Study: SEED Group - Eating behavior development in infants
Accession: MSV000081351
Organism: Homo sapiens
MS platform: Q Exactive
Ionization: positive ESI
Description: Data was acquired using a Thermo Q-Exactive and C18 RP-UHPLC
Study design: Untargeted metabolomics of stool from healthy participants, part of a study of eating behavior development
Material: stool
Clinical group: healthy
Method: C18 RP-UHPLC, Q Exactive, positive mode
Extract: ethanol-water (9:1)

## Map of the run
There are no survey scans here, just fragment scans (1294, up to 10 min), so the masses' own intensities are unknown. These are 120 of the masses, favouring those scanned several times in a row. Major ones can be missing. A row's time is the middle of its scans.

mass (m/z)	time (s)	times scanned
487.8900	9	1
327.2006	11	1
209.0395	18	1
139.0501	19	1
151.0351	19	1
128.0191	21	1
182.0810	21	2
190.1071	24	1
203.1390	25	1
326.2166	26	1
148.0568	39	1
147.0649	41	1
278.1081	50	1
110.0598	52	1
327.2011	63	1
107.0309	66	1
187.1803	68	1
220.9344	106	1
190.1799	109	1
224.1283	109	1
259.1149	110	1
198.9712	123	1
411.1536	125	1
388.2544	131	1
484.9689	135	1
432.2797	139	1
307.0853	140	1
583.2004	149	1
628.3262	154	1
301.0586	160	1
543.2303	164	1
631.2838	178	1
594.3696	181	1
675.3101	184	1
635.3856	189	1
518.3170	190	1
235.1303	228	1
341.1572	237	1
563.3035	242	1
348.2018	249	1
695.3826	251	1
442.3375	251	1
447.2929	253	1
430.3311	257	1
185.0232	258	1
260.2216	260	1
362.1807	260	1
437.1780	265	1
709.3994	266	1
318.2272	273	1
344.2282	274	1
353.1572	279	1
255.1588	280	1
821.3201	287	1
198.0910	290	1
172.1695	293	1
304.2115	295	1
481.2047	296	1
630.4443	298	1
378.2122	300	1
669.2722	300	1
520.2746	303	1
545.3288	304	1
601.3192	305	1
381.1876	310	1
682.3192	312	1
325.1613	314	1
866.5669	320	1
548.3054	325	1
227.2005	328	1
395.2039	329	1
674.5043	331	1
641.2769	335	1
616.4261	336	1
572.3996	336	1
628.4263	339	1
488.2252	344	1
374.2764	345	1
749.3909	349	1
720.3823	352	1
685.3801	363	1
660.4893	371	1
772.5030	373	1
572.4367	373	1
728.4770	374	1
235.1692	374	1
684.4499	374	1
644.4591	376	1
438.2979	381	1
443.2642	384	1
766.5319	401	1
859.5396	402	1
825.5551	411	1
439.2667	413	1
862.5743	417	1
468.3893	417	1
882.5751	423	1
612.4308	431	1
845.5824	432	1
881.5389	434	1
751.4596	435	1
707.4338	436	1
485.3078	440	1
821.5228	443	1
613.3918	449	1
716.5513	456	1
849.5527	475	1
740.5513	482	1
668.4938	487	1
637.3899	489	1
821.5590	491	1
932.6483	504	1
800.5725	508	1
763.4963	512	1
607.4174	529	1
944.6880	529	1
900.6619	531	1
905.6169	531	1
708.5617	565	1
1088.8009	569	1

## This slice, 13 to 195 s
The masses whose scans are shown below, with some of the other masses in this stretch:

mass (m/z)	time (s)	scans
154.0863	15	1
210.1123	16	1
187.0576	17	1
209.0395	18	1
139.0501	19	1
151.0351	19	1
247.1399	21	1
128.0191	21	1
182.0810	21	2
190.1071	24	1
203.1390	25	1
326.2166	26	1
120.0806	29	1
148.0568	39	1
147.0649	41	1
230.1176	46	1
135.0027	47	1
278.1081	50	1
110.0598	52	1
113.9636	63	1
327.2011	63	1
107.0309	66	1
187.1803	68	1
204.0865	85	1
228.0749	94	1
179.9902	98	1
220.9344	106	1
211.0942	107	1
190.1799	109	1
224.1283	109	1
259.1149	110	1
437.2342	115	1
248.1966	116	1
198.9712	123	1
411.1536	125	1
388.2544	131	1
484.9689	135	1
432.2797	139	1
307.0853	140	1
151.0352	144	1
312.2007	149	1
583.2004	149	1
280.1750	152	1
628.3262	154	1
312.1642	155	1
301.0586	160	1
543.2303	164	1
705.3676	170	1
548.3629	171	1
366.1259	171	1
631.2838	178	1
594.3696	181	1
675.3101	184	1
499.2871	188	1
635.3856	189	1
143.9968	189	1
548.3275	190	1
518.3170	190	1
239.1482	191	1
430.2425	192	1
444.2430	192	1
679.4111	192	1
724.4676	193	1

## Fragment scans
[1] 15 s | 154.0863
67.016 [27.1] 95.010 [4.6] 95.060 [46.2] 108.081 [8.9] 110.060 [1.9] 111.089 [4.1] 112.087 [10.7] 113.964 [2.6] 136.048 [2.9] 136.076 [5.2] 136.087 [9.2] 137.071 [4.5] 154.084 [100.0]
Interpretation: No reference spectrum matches. Formula: undetermined. Precursor loses H2O to 136.076, CH2O2 to 108.081. Small ions: 136.076 C8H10NO+, 112.087 C5H10N3+, 108.081 C7H10N+, 95.060 C5H7N2+.

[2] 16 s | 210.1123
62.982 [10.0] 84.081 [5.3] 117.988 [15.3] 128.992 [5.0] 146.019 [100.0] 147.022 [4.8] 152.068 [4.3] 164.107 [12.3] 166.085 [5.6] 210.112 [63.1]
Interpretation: Ion formula C11H16NO3+; adduct and structure open. This scan alone may not settle the call.

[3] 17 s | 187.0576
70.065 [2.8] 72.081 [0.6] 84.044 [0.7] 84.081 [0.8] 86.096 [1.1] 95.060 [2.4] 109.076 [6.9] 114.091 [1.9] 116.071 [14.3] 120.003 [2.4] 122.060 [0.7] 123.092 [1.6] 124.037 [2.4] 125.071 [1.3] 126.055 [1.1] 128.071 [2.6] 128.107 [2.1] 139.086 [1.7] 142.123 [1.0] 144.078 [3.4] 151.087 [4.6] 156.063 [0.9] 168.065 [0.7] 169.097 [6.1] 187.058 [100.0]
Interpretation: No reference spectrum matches. Formula: undetermined. Small ions: 122.060 C7H8NO+, 95.060 C5H7N2+, 84.044 C4H6NO+.

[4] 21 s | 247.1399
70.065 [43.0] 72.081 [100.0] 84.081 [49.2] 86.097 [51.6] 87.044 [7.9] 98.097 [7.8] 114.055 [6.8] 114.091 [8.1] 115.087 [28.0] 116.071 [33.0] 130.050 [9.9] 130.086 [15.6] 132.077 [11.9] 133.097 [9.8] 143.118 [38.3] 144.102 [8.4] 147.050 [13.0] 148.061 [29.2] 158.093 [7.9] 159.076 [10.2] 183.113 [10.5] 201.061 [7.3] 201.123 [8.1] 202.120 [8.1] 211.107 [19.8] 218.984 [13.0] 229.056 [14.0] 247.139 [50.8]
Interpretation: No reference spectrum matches. Candidate ion formulas, none certain: C9H19N4O4+, score 0.85. Top candidate: [M+H]+ of C9H18N4O4. Under C9H19N4O4+: assigned ions: 159.076 C6H11N2O3+, 158.093 C6H12N3O2+, 148.061 C5H10NO4+, 144.102 C7H14NO2+, 143.118 C7H15N2O+, 132.077 C4H10N3O2+, 130.086 C6H12NO2+, 130.050 C5H8NO3+, 116.071 C5H10NO2+, 115.087 C5H11N2O+, 114.091 C6H12NO+, 114.055 C5H8NO2+, 98.097 C6H12N+, 87.044 C4H7O2+, 86.097 C5H12N+, 84.081 C5H10N+, 72.081 C4H10N+, 70.065 C4H8N+.

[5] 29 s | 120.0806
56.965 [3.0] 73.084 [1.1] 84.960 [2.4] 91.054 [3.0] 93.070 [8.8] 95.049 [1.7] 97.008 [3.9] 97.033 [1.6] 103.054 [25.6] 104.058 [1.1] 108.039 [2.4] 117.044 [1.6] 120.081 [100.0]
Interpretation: Ion formula C8H10N+; adduct and structure open. This scan alone may not settle the call.
Peaks: 91.054 C7H7+ (CH3N lost) | 93.070 C7H9+ (HCN lost) | 103.054 C8H7+ (NH3 lost) | 120.081 precursor

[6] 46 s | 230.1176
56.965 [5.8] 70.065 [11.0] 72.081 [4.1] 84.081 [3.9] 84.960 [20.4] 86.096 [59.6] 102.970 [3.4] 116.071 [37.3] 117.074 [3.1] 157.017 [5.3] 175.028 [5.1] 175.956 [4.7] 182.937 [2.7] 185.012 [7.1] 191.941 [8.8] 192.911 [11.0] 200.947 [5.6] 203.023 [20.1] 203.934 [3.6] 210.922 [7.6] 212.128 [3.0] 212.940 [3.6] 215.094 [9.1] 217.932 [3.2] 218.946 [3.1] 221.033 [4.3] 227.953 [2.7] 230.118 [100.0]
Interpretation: Tentative composition C14H16NO2+.

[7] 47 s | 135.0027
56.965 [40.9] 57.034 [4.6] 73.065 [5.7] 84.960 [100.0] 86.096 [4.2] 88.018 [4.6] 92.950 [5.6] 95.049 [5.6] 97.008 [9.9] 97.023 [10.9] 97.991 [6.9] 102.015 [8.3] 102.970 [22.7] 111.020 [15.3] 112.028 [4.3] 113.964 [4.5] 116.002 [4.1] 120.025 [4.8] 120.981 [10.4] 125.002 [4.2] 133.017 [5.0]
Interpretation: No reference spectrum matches. Formula: undetermined.

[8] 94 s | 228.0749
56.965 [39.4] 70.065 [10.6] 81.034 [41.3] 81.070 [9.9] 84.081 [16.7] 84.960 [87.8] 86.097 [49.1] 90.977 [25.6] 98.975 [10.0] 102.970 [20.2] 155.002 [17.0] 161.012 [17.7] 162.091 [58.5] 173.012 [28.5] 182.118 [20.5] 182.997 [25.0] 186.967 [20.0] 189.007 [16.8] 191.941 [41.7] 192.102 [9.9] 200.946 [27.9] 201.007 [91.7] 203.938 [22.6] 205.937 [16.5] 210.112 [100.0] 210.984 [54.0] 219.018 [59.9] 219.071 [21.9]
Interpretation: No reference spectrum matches. Formula: undetermined. Small ions: 81.070 C6H9+, 81.034 C5H5O+, 70.065 C4H8N+.

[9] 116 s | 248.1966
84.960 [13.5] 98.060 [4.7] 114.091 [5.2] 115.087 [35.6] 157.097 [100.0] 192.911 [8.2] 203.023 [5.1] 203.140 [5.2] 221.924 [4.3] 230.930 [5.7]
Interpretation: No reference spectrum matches. Formula: undetermined. Small ions: 115.087 C5H11N2O+, 114.091 C6H12NO+.

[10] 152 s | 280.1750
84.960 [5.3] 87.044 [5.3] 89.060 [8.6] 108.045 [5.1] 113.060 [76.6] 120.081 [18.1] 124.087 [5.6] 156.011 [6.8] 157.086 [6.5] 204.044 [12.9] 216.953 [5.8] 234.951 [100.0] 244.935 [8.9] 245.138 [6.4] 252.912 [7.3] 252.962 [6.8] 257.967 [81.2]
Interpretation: C12H26NO6+; most likely C12H22O6 as [M+NH4]+. No structure assigned. Much of the strong signal is not assigned to this ion.

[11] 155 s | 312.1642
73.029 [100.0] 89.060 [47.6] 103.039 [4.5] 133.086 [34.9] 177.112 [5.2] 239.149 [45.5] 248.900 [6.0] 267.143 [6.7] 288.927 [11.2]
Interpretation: C12H26NO8+; most likely C12H22O8 as [M+NH4]+. No structure assigned.
Peaks: 73.029 C3H5O2+ | 89.060 C4H9O2+ | 103.039 C4H7O3+ | 177.112 C8H17O4+ (C4H9NO4 lost) | 239.149 C10H23O6+ (C2H3NO2 lost) | 267.143 C11H23O7+ (CH3NO lost)
Ranked candidates for C12H22O8 [M+NH4]+: O=COCCOCCOCCOCCOCCOC=O (in silico): 18% | something else: 82%

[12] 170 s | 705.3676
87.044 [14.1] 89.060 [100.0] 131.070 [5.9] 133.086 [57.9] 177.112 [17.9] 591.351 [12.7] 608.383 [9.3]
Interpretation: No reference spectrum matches. Formula: undetermined. Small ions: 131.070 C6H11O3+, 89.060 C4H9O2+, 87.044 C4H7O2+.

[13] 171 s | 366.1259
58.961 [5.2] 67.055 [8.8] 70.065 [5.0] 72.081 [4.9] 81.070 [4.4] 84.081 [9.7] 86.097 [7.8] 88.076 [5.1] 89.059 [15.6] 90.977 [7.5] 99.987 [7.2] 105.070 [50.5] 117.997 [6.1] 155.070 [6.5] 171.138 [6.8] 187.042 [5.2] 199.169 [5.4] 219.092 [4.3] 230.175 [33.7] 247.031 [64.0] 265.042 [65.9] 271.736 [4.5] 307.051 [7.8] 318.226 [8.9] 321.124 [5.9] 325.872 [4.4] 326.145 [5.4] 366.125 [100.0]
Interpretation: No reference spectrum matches. Candidate ion formulas, none certain: C21H21NO3P+, score 0.44. Small ions: 155.070 C8H11O3+, 105.070 C8H9+, 89.059 C4H9O2+, 88.076 C4H10NO+, 86.097 C5H12N+, 84.081 C5H10N+, 81.070 C6H9+, 72.081 C4H10N+, 70.065 C4H8N+, 67.055 C5H7+.

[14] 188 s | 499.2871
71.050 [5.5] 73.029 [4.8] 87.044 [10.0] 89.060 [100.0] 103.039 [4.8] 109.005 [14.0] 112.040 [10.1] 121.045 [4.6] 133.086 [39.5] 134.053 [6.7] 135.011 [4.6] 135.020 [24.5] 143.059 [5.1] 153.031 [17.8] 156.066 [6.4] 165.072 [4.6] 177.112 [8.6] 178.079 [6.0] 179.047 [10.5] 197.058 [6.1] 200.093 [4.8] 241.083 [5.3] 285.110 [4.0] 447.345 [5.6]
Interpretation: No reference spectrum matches. Formula: undetermined. Small ions: 89.060 C4H9O2+, 87.044 C4H7O2+, 71.050 C4H7O+.

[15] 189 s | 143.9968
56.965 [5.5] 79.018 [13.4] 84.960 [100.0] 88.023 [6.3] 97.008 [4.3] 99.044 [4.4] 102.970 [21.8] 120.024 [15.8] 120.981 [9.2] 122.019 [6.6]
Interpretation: Reads as inorganic or metal-containing ion.

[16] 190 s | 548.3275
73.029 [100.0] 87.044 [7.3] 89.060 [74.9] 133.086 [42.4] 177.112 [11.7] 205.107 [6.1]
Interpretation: C23H50NO13+; most likely C23H46O13 as [M+NH4]+. No structure assigned.
Peaks: 73.029 C3H5O2+ | 87.044 C4H7O2+ | 89.060 C4H9O2+ | 177.112 C8H17O4+ | 205.107 C9H17O5+
Ranked candidates for C23H46O13 [M+NH4]+: O=COCCOCCOCCOCCOCCOCCOCCOCCOCCOCCOCCO (in silico): 20% | something else: 80%

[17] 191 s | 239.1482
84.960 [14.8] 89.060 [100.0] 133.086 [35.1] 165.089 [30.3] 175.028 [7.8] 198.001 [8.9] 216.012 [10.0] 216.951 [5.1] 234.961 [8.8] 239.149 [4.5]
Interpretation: [M+H]+ of C10H22O6, probably pentaethylene glycol, OCCOCCOCCOCCOCCO. Class: Organooxygen compounds.
Peaks: 89.060 C4H9O2+ (C6H14O4 lost) | 239.149 precursor
Ranked candidates for C10H22O6 [M+H]+: pentaethylene glycol, OCCOCCOCCOCCOCCO: 85% | something else: 15%

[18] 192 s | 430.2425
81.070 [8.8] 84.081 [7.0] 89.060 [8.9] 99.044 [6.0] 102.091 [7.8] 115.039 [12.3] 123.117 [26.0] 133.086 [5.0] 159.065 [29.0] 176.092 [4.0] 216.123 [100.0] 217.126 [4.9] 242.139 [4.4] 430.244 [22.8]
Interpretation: [M+H]+ of C21H35NO8, probably COC(=O)CCC(=O)OCCN1C(C)(C)CC(OC(=O)CCC(=O)OC)CC1(C)C.
Peaks: 81.070 C6H9+ | 84.081 C5H10N+ tetrahydropyridinium (piperidine type) | 89.060 C4H9O2+ | 99.044 C5H7O2+ | 102.091 C5H12NO+ | 115.039 C5H7O3+ | 123.117 C9H15+ | 159.065 C7H11O4+ | 176.092 C7H14NO4+ | 216.123 C10H18NO4+ | 242.139 C12H20NO4+ (C9H16O4 lost) | 430.244 precursor
Ranked candidates for C21H35NO8 [M+H]+: COC(=O)CCC(=O)OCCN1C(C)(C)CC(OC(=O)CCC(=O)OC)CC1(C)C: 77% | something else: 23%

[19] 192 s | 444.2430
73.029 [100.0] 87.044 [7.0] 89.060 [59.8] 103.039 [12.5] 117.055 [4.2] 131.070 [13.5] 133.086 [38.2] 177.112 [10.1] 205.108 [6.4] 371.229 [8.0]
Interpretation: Tentative composition C18H38NO11+.
Peaks: 73.029 C3H5O2+ | 87.044 C4H7O2+ | 89.060 C4H9O2+ | 103.039 C4H7O3+ | 117.055 C5H9O3+ | 131.070 C6H11O3+ | 177.112 C8H17O4+ | 205.108 C9H17O5+ | 371.229 C16H35O9+ (C2H3NO2 lost)

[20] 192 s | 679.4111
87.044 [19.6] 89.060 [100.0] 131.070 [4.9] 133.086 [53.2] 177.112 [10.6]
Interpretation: [M+H]+ of C30H62O16, probably HO-PEG15-OH, OCCOCCOCCOCCOCCOCCOCCOCCOCCOCCOCCOCCOCCOCCOCCO.
Peaks: 87.044 C4H7O2+ | 89.060 C4H9O2+ | 131.070 C6H11O3+ | 177.112 C8H17O4+
Ranked candidates for C30H62O16 [M+H]+: HO-PEG15-OH, OCCOCCOCCOCCOCCOCCOCCOCCOCCOCCOCCOCCOCCOCCOCCO: 86% | something else: 14%

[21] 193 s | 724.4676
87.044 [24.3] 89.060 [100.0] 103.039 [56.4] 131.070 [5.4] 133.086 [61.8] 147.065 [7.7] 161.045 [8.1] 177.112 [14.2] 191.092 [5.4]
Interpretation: Tentative composition C32H70NO16+.
Peaks: 87.044 C4H7O2+ | 89.060 C4H9O2+ | 103.039 C4H7O3+ | 131.070 C6H11O3+ | 147.065 C6H11O4+ | 161.045 C6H9O5+ | 177.112 C8H17O4+ | 191.092 C8H15O5+
Ranked candidates for C32H66O16 [M+NH4]+: OCCOCCOCCOCCOCCOCCOCCOCCCCOCCOCCOCCOCCOCCOCCOCCO (in silico): 11% | CCOCCOCCOCCOCCOCCOCCOCCOCCOCCOCCOCCOCCOCCOCCOCCO: 4% | something else: 85%

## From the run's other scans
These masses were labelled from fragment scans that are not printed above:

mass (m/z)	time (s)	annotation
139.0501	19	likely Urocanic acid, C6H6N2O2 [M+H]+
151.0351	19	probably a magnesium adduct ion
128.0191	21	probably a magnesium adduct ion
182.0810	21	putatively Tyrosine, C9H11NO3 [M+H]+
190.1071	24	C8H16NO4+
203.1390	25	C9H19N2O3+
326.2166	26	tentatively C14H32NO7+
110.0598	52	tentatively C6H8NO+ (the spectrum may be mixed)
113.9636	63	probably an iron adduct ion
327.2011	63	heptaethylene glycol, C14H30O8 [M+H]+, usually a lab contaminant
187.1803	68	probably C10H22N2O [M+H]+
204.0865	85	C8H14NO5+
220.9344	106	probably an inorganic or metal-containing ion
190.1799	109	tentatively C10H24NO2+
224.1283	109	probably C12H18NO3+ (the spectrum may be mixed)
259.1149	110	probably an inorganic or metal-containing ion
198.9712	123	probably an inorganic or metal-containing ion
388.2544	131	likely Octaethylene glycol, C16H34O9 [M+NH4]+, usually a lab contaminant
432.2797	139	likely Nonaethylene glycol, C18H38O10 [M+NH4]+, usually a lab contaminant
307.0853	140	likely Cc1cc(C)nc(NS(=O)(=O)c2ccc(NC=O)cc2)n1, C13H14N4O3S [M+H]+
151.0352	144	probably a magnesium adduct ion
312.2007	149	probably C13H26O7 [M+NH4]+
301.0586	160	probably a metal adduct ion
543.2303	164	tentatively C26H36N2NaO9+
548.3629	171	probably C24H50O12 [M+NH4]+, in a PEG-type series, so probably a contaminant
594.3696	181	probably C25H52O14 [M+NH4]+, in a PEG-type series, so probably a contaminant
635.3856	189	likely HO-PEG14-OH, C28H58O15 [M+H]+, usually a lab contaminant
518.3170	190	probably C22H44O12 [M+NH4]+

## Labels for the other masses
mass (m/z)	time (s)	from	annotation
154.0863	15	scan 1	not assigned
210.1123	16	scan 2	probably C11H16NO3+
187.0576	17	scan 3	not assigned
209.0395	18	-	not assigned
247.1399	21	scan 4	not assigned
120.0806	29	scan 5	probably C8H10N+
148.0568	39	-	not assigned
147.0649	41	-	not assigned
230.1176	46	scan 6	tentatively C14H16NO2+
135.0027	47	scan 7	not assigned
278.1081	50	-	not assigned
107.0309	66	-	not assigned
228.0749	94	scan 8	not assigned
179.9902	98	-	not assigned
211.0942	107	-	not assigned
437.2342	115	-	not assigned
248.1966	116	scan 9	not assigned
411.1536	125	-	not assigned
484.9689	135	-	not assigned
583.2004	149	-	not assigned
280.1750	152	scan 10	probably C12H22O6 [M+NH4]+ (the spectrum may be mixed)
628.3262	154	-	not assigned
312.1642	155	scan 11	probably C12H22O8 [M+NH4]+
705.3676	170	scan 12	not assigned
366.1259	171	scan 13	not assigned
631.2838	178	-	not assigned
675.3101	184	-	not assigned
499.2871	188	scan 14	not assigned
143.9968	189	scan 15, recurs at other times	probably an inorganic or metal-containing ion (perhaps background, or a peak's tail)
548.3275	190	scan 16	probably C23H46O13 [M+NH4]+
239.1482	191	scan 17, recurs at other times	likely pentaethylene glycol, C10H22O6 [M+H]+, usually a lab contaminant (perhaps background, or a peak's tail)
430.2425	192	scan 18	likely COC(=O)CCC(=O)OCCN1C(C)(C)CC(OC(=O)CCC(=O)OC)CC1(C)C, C21H35NO8 [M+H]+, usually a lab contaminant
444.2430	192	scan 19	tentatively C18H38NO11+
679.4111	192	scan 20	likely HO-PEG15-OH, C30H62O16 [M+H]+, usually a lab contaminant
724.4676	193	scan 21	tentatively C32H70NO16+, in a PEG-type series, so probably a contaminant